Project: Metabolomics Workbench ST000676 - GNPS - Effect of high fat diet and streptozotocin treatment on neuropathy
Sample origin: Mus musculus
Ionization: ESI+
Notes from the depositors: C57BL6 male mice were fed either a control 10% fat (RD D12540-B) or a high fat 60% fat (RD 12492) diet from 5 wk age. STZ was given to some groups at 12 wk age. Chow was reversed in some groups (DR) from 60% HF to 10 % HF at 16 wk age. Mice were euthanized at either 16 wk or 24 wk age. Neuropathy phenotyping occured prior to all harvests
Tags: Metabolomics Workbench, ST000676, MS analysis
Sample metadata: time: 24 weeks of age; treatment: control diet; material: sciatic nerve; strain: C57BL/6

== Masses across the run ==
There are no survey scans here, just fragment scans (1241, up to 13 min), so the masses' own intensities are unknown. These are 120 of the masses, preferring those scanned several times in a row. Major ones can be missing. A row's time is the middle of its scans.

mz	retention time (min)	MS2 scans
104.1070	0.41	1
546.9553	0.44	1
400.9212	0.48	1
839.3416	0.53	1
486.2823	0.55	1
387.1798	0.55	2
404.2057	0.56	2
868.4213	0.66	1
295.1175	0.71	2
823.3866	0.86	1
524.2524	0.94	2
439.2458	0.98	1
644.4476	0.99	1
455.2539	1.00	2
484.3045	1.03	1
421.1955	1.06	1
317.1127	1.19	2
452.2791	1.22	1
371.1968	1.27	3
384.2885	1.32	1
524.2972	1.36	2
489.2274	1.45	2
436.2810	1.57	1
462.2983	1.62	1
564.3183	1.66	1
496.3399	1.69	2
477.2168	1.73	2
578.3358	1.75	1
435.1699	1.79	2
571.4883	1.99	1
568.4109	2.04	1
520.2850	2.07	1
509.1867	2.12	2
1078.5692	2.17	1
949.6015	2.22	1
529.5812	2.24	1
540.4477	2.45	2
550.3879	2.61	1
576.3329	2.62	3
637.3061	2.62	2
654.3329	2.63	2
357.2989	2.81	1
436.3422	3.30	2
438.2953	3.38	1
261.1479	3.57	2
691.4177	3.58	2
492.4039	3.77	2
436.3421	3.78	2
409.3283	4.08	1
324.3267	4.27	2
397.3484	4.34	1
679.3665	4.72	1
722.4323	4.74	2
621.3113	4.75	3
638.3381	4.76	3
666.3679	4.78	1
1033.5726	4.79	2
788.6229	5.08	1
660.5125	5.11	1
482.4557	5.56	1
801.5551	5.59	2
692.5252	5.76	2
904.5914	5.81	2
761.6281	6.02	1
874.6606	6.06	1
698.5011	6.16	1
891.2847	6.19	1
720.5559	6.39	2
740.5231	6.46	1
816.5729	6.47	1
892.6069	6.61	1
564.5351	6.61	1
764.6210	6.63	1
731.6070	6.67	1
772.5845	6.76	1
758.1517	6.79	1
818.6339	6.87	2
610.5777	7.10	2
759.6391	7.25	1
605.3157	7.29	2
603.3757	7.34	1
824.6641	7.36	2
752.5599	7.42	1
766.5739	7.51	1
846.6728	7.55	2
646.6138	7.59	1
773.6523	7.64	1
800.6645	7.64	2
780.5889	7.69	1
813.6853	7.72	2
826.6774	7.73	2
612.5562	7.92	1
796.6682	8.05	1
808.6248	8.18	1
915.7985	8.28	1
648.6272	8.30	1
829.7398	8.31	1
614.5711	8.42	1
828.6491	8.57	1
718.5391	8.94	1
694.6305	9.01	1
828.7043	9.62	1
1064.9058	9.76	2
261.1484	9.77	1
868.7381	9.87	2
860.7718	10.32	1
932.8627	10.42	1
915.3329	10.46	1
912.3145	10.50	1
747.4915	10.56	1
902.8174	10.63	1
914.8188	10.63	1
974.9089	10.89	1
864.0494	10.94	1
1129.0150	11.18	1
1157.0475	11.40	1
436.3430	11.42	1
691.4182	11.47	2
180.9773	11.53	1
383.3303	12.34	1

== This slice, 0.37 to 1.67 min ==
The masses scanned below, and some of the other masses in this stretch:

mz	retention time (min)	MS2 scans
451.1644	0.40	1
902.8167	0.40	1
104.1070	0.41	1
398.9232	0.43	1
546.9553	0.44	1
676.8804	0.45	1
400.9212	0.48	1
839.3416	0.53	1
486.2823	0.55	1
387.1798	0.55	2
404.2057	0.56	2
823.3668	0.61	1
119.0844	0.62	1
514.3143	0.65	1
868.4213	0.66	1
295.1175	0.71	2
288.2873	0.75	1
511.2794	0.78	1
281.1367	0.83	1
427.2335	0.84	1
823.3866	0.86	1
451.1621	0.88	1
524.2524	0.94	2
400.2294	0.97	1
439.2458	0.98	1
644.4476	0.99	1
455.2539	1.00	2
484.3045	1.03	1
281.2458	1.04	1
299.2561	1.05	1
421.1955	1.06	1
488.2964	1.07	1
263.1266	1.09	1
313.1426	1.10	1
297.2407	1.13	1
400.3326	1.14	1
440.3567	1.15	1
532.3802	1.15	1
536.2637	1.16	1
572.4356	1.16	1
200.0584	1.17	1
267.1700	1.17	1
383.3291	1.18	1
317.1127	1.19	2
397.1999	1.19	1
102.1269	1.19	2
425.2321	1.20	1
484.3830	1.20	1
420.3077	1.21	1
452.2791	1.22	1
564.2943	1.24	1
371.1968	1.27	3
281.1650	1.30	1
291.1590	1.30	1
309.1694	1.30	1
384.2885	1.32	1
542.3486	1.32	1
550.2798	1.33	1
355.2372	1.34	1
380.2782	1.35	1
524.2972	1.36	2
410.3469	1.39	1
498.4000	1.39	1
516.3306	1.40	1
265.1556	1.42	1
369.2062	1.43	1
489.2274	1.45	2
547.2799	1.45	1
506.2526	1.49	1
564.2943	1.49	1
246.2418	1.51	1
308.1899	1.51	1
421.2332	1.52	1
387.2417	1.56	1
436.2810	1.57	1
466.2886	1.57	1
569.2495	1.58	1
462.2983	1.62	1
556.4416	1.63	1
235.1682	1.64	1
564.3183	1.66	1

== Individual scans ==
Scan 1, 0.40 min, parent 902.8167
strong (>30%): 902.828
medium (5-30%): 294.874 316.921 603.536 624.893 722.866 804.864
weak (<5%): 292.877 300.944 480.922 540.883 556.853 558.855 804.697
The ion is C57H108NO6+.

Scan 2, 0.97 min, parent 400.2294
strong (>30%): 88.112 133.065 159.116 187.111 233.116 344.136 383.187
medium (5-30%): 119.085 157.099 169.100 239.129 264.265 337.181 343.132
Fragments with one fitting formula: 119.085 C9H11+, 88.112 C5H14N+.

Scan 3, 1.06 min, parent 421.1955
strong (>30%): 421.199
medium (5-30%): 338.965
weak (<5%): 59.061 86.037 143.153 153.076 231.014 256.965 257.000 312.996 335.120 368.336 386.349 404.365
Fragments with one fitting formula: 143.153 C8H19N2+, 59.061 C2H7N2+.

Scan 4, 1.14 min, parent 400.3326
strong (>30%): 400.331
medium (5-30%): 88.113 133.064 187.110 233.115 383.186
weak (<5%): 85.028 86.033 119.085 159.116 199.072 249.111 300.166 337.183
Tentative composition C23H44NO4+. What was isolated is the M+2 isotope of that ion.

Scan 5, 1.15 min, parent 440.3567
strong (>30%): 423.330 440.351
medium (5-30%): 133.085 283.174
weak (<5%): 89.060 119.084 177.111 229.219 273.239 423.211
Precursor loses NH3 to 423.330. Fragments with one fitting formula: 89.060 C4H9O2+.

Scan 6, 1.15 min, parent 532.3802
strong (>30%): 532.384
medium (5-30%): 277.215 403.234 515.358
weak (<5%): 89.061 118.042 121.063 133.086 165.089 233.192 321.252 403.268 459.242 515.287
[M+NH4]+ of C28H50O8, probably CC(C)(C)CC(C)(C)c1ccc(OCCOCCOCCOCCOCCOCCOCCO)cc1.
Ranked candidates for C28H50O8 [M+NH4]+:
- CC(C)(C)CC(C)(C)c1ccc(OCCOCCOCCOCCOCCOCCOCCO)cc1: 0.71
- CCCCCC(C)(C)c1ccc(OCCOCCOCCOCCOCCOCCOCCO)cc1: 0.03
- other: 0.26

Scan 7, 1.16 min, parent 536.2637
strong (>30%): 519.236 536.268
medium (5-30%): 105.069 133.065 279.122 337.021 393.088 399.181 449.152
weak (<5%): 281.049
Precursor loses NH3 to 519.236. Fragments with one fitting formula: 105.069 C8H9+. Formula candidates: C29H37F3NO5+, score 0.15; C29H39NNaO7+, score 0.09.

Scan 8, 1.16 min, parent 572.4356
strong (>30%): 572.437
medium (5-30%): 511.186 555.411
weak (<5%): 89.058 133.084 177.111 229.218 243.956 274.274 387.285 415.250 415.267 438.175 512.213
C28H62NO10+; most likely C28H58O10 as [M+NH4]+. No structure assigned. Class: Organooxygen compounds. A better scan would help confirm this.
Ranked candidates for C28H58O10 [M+NH4]+:
- CCCCCCCCCCOCCOCCOCCOCCOCCOCCOCCOCCOCCO: 0.42
- CC(C)CCCCCCCOCCOCCOCCOCCOCCOCCOCCOCCOCCO: 0.05
- other: 0.53

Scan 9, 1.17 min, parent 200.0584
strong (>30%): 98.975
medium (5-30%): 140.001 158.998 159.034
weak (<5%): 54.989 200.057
Probably not a sample metabolite as such: calcium adduct ion, CaC7H14NO3+.

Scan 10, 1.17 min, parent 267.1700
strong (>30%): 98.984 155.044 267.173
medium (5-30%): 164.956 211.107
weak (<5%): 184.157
Precursor loses C4H8 to 211.107. [M+H]+ of C12H27O4P; best candidate, uncertain: Tributyl phosphate, CCCCOP(=O)(OCCCC)OCCCC. A better scan would help confirm this.
Ranked candidates for C12H27O4P [M+H]+:
- Tributyl phosphate, CCCCOP(=O)(OCCCC)OCCCC: 0.69
- other: 0.31

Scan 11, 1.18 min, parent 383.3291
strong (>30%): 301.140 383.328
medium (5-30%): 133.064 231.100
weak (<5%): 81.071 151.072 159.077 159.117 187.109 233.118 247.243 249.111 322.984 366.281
Tentative composition C27H43O+. This spectrum alone may not be enough to confirm it.

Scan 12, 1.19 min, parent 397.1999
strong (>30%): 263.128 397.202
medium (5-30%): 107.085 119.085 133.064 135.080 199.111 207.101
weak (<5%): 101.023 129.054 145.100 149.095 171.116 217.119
Tentative composition C24H29O5+.
Ranked candidates for C24H30O6 [M+H-H2O]+:
- Dimethyldibenzylidene sorbitol, Cc1ccc(C2OC3COC(c4ccc(C)c(C)c4)OC3C(C(O)CO)O2)cc1C: 0.10
- Cc1cc(C)cc(C2OC3COC(c4cc(C)cc(C)c4)OC3C(C(O)CO)O2)c1: 0.03
- other: 0.87

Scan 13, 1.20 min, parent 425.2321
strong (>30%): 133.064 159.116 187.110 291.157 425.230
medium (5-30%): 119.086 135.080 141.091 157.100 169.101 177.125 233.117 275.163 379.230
Fragments with one fitting formula: 169.101 C13H13+, 159.116 C12H15+, 141.091 C8H13O2+, 119.086 C9H11+.

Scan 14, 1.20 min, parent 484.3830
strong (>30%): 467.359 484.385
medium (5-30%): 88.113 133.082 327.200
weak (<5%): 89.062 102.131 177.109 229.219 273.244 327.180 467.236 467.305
C24H54NO8+; most likely C24H50O8 as [M+NH4]+. No structure assigned. Class: Organooxygen compounds. A better scan would help confirm this.
Ranked candidates for C24H50O8 [M+NH4]+:
- CCCCCCCCCCOCCOCCOCCOCCOCCOCCOCCO: 0.46
- CC(C)CCCCCCCOCCOCCOCCOCCOCCOCCOCCO: 0.05
- other: 0.49

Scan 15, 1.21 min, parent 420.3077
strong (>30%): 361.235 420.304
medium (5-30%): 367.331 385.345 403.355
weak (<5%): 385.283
A weak lead: CAR 16:1, C23H43NO4, [M+Na]+. Another ion of the same compound would help confirm this.

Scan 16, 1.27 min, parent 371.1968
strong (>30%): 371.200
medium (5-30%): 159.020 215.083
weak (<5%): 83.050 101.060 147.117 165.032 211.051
Fragments with one fitting formula: 147.117 C11H15+. Formula candidates: C19H32O5P+, score 0.09.

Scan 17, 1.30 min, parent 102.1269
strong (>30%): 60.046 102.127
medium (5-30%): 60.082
Tentative composition C6H16N+.

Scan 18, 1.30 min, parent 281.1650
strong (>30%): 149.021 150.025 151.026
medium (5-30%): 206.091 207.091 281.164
Tentative composition C16H23O4+. What was isolated is the M+2 isotope of that ion.

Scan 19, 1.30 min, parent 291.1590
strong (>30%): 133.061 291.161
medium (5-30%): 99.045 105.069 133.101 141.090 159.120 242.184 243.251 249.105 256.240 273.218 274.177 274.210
Fragments with one fitting formula: 133.101 C10H13+, 105.069 C8H9+, 99.045 C5H7O2+.

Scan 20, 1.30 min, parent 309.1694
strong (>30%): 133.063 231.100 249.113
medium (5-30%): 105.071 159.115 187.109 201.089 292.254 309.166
C17H25O5+; most likely C17H24O5 as [M+H]+. No structure assigned.

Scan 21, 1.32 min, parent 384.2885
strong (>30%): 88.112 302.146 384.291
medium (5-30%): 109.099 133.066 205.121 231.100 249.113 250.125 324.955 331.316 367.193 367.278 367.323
Fragments with one fitting formula: 88.112 C5H14N+.

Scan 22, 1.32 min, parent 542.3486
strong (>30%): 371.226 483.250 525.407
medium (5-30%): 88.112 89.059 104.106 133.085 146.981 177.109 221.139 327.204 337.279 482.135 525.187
Fragments with one fitting formula: 104.106 C5H14NO+, 89.059 C4H9O2+, 88.112 C5H14N+.

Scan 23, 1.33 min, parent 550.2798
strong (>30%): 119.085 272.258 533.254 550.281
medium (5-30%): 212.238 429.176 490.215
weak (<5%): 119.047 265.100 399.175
Precursor loses NH3 to 533.254. Tentative composition C32H40NO7+.

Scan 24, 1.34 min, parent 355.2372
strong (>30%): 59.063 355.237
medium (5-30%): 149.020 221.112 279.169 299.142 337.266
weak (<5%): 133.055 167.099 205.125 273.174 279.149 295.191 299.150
The ion is C22H31N2O2+. Another ion of the same compound would help confirm this.

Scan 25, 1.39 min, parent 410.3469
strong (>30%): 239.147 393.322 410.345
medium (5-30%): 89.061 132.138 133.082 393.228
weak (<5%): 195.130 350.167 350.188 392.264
C21H48NO6+; most likely C21H44O6 as [M+NH4]+. No structure assigned. Class: Organooxygen compounds. A better scan would help confirm this.
Ranked candidates for C21H44O6 [M+NH4]+:
- 2-[2-[2-[2-(2-undecoxyethoxy)ethoxy]ethoxy]ethoxy]ethanol, CCCCCCCCCCCOCCOCCOCCOCCOCCO: 0.42
- CCCCCCCC(C)CCOCCOCCOCCOCCOCCO: 0.03
- CC(C)CCCCCCCCOCCOCCOCCOCCOCCO: 0.03
- other: 0.52

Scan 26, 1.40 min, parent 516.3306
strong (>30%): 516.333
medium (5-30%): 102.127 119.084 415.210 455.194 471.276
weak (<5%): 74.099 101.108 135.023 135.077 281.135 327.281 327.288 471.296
Fragments with one fitting formula: 102.127 C6H16N+, 101.108 C5H13N2+.

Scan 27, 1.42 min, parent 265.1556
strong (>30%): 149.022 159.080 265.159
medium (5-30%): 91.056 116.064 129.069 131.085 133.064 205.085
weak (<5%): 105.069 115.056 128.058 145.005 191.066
Fragments with one fitting formula: 131.085 C10H11+. Formula candidates: C14H21N2O3+, score 0.29.

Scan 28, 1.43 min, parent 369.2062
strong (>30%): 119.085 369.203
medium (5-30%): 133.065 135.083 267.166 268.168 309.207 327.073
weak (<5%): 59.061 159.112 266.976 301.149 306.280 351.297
Tentative composition C23H29O4+. A better scan would help confirm this.

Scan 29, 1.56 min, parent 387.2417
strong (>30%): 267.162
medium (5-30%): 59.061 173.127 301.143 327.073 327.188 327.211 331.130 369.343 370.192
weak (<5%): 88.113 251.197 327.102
Fragments with one fitting formula: 59.061 C2H7N2+. Formula candidates: C18H35N4O3S+, score 0.14.

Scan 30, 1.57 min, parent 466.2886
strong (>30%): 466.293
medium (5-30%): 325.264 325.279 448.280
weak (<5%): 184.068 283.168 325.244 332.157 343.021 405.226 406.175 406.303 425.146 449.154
No confident match or formula.

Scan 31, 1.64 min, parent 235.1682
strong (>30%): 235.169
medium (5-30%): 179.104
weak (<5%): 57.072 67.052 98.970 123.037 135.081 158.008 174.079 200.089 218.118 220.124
Precursor loses C4H8 to 179.104. C15H23O2+; most likely C15H22O2 as [M+H]+. No structure assigned.

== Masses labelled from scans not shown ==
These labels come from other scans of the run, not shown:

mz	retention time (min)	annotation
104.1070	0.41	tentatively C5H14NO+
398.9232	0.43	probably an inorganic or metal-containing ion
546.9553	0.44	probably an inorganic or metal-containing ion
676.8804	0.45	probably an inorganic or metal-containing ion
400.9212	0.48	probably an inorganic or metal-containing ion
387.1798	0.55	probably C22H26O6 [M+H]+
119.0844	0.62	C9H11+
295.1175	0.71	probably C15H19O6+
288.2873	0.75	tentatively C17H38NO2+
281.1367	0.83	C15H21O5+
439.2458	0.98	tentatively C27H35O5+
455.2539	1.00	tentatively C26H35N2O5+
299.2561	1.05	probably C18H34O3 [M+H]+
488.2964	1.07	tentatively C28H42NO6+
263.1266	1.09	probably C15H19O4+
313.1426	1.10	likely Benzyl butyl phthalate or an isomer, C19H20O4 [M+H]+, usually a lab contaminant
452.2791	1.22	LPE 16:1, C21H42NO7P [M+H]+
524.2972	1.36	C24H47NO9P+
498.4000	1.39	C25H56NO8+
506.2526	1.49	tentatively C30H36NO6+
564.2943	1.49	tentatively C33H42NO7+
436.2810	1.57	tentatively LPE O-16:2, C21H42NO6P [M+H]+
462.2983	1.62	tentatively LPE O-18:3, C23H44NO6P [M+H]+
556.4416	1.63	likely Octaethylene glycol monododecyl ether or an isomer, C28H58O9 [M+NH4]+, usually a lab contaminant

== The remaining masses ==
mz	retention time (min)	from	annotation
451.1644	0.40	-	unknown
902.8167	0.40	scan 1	probably C57H108NO6+
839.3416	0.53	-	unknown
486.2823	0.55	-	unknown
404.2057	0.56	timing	probably [M+NH4]+ of the molecule that gives 387.1798 (C22H26O6)
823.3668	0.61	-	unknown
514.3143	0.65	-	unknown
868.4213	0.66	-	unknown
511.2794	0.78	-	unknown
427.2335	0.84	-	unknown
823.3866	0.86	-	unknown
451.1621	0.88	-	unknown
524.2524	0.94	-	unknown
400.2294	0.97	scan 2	unknown
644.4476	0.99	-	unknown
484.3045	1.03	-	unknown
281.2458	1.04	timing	probably [M+H-H2O]+ of the molecule that gives 299.2561 (C18H34O3)
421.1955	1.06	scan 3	unknown
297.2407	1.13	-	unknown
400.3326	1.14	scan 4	perhaps an isotope peak of C23H44NO4+
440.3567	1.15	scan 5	unknown
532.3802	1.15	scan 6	likely CC(C)(C)CC(C)(C)c1ccc(OCCOCCOCCOCCOCCOCCOCCO)cc1, C28H50O8 [M+NH4]+, usually a lab contaminant
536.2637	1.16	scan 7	unknown
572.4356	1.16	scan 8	probably C28H58O10 [M+NH4]+
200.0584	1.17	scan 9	probably a calcium adduct ion
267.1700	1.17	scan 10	tentatively Tributyl phosphate, C12H27O4P [M+H]+, usually a lab contaminant
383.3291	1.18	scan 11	tentatively C27H43O+
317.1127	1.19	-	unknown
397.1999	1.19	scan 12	tentatively C24H29O5+
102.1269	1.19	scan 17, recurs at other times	tentatively C6H16N+ (perhaps background, or a peak's tail)
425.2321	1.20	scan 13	unknown
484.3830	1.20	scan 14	probably C24H50O8 [M+NH4]+
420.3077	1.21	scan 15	tentatively CAR 16:1, C23H43NO4 [M+Na]+
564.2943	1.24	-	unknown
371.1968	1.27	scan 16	unknown
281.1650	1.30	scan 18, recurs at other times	perhaps an isotope peak of C16H23O4+ (perhaps background, or a peak's tail)
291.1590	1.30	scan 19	unknown
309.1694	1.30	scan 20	probably C17H24O5 [M+H]+
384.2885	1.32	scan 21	unknown
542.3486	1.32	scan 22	unknown
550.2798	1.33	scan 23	tentatively C32H40NO7+
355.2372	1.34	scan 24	probably C22H31N2O2+
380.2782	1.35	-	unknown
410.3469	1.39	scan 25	probably C21H44O6 [M+NH4]+
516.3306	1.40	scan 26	unknown
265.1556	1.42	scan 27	unknown
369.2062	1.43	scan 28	tentatively C23H29O4+
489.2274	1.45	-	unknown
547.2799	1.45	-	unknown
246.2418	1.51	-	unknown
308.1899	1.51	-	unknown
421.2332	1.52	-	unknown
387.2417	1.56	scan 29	unknown
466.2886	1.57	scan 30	unknown
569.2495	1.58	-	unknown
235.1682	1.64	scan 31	probably C15H22O2 [M+H]+
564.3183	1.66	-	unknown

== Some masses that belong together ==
- At 0.55 min, 2 masses probably come from one molecule, C22H26O6: 387.1798 [M+H]+ and 404.2057 [M+NH4]+.
- At 1.05 min, 2 masses probably come from one molecule, C18H34O3: 299.2561 [M+H]+ and 281.2458 [M+H-H2O]+.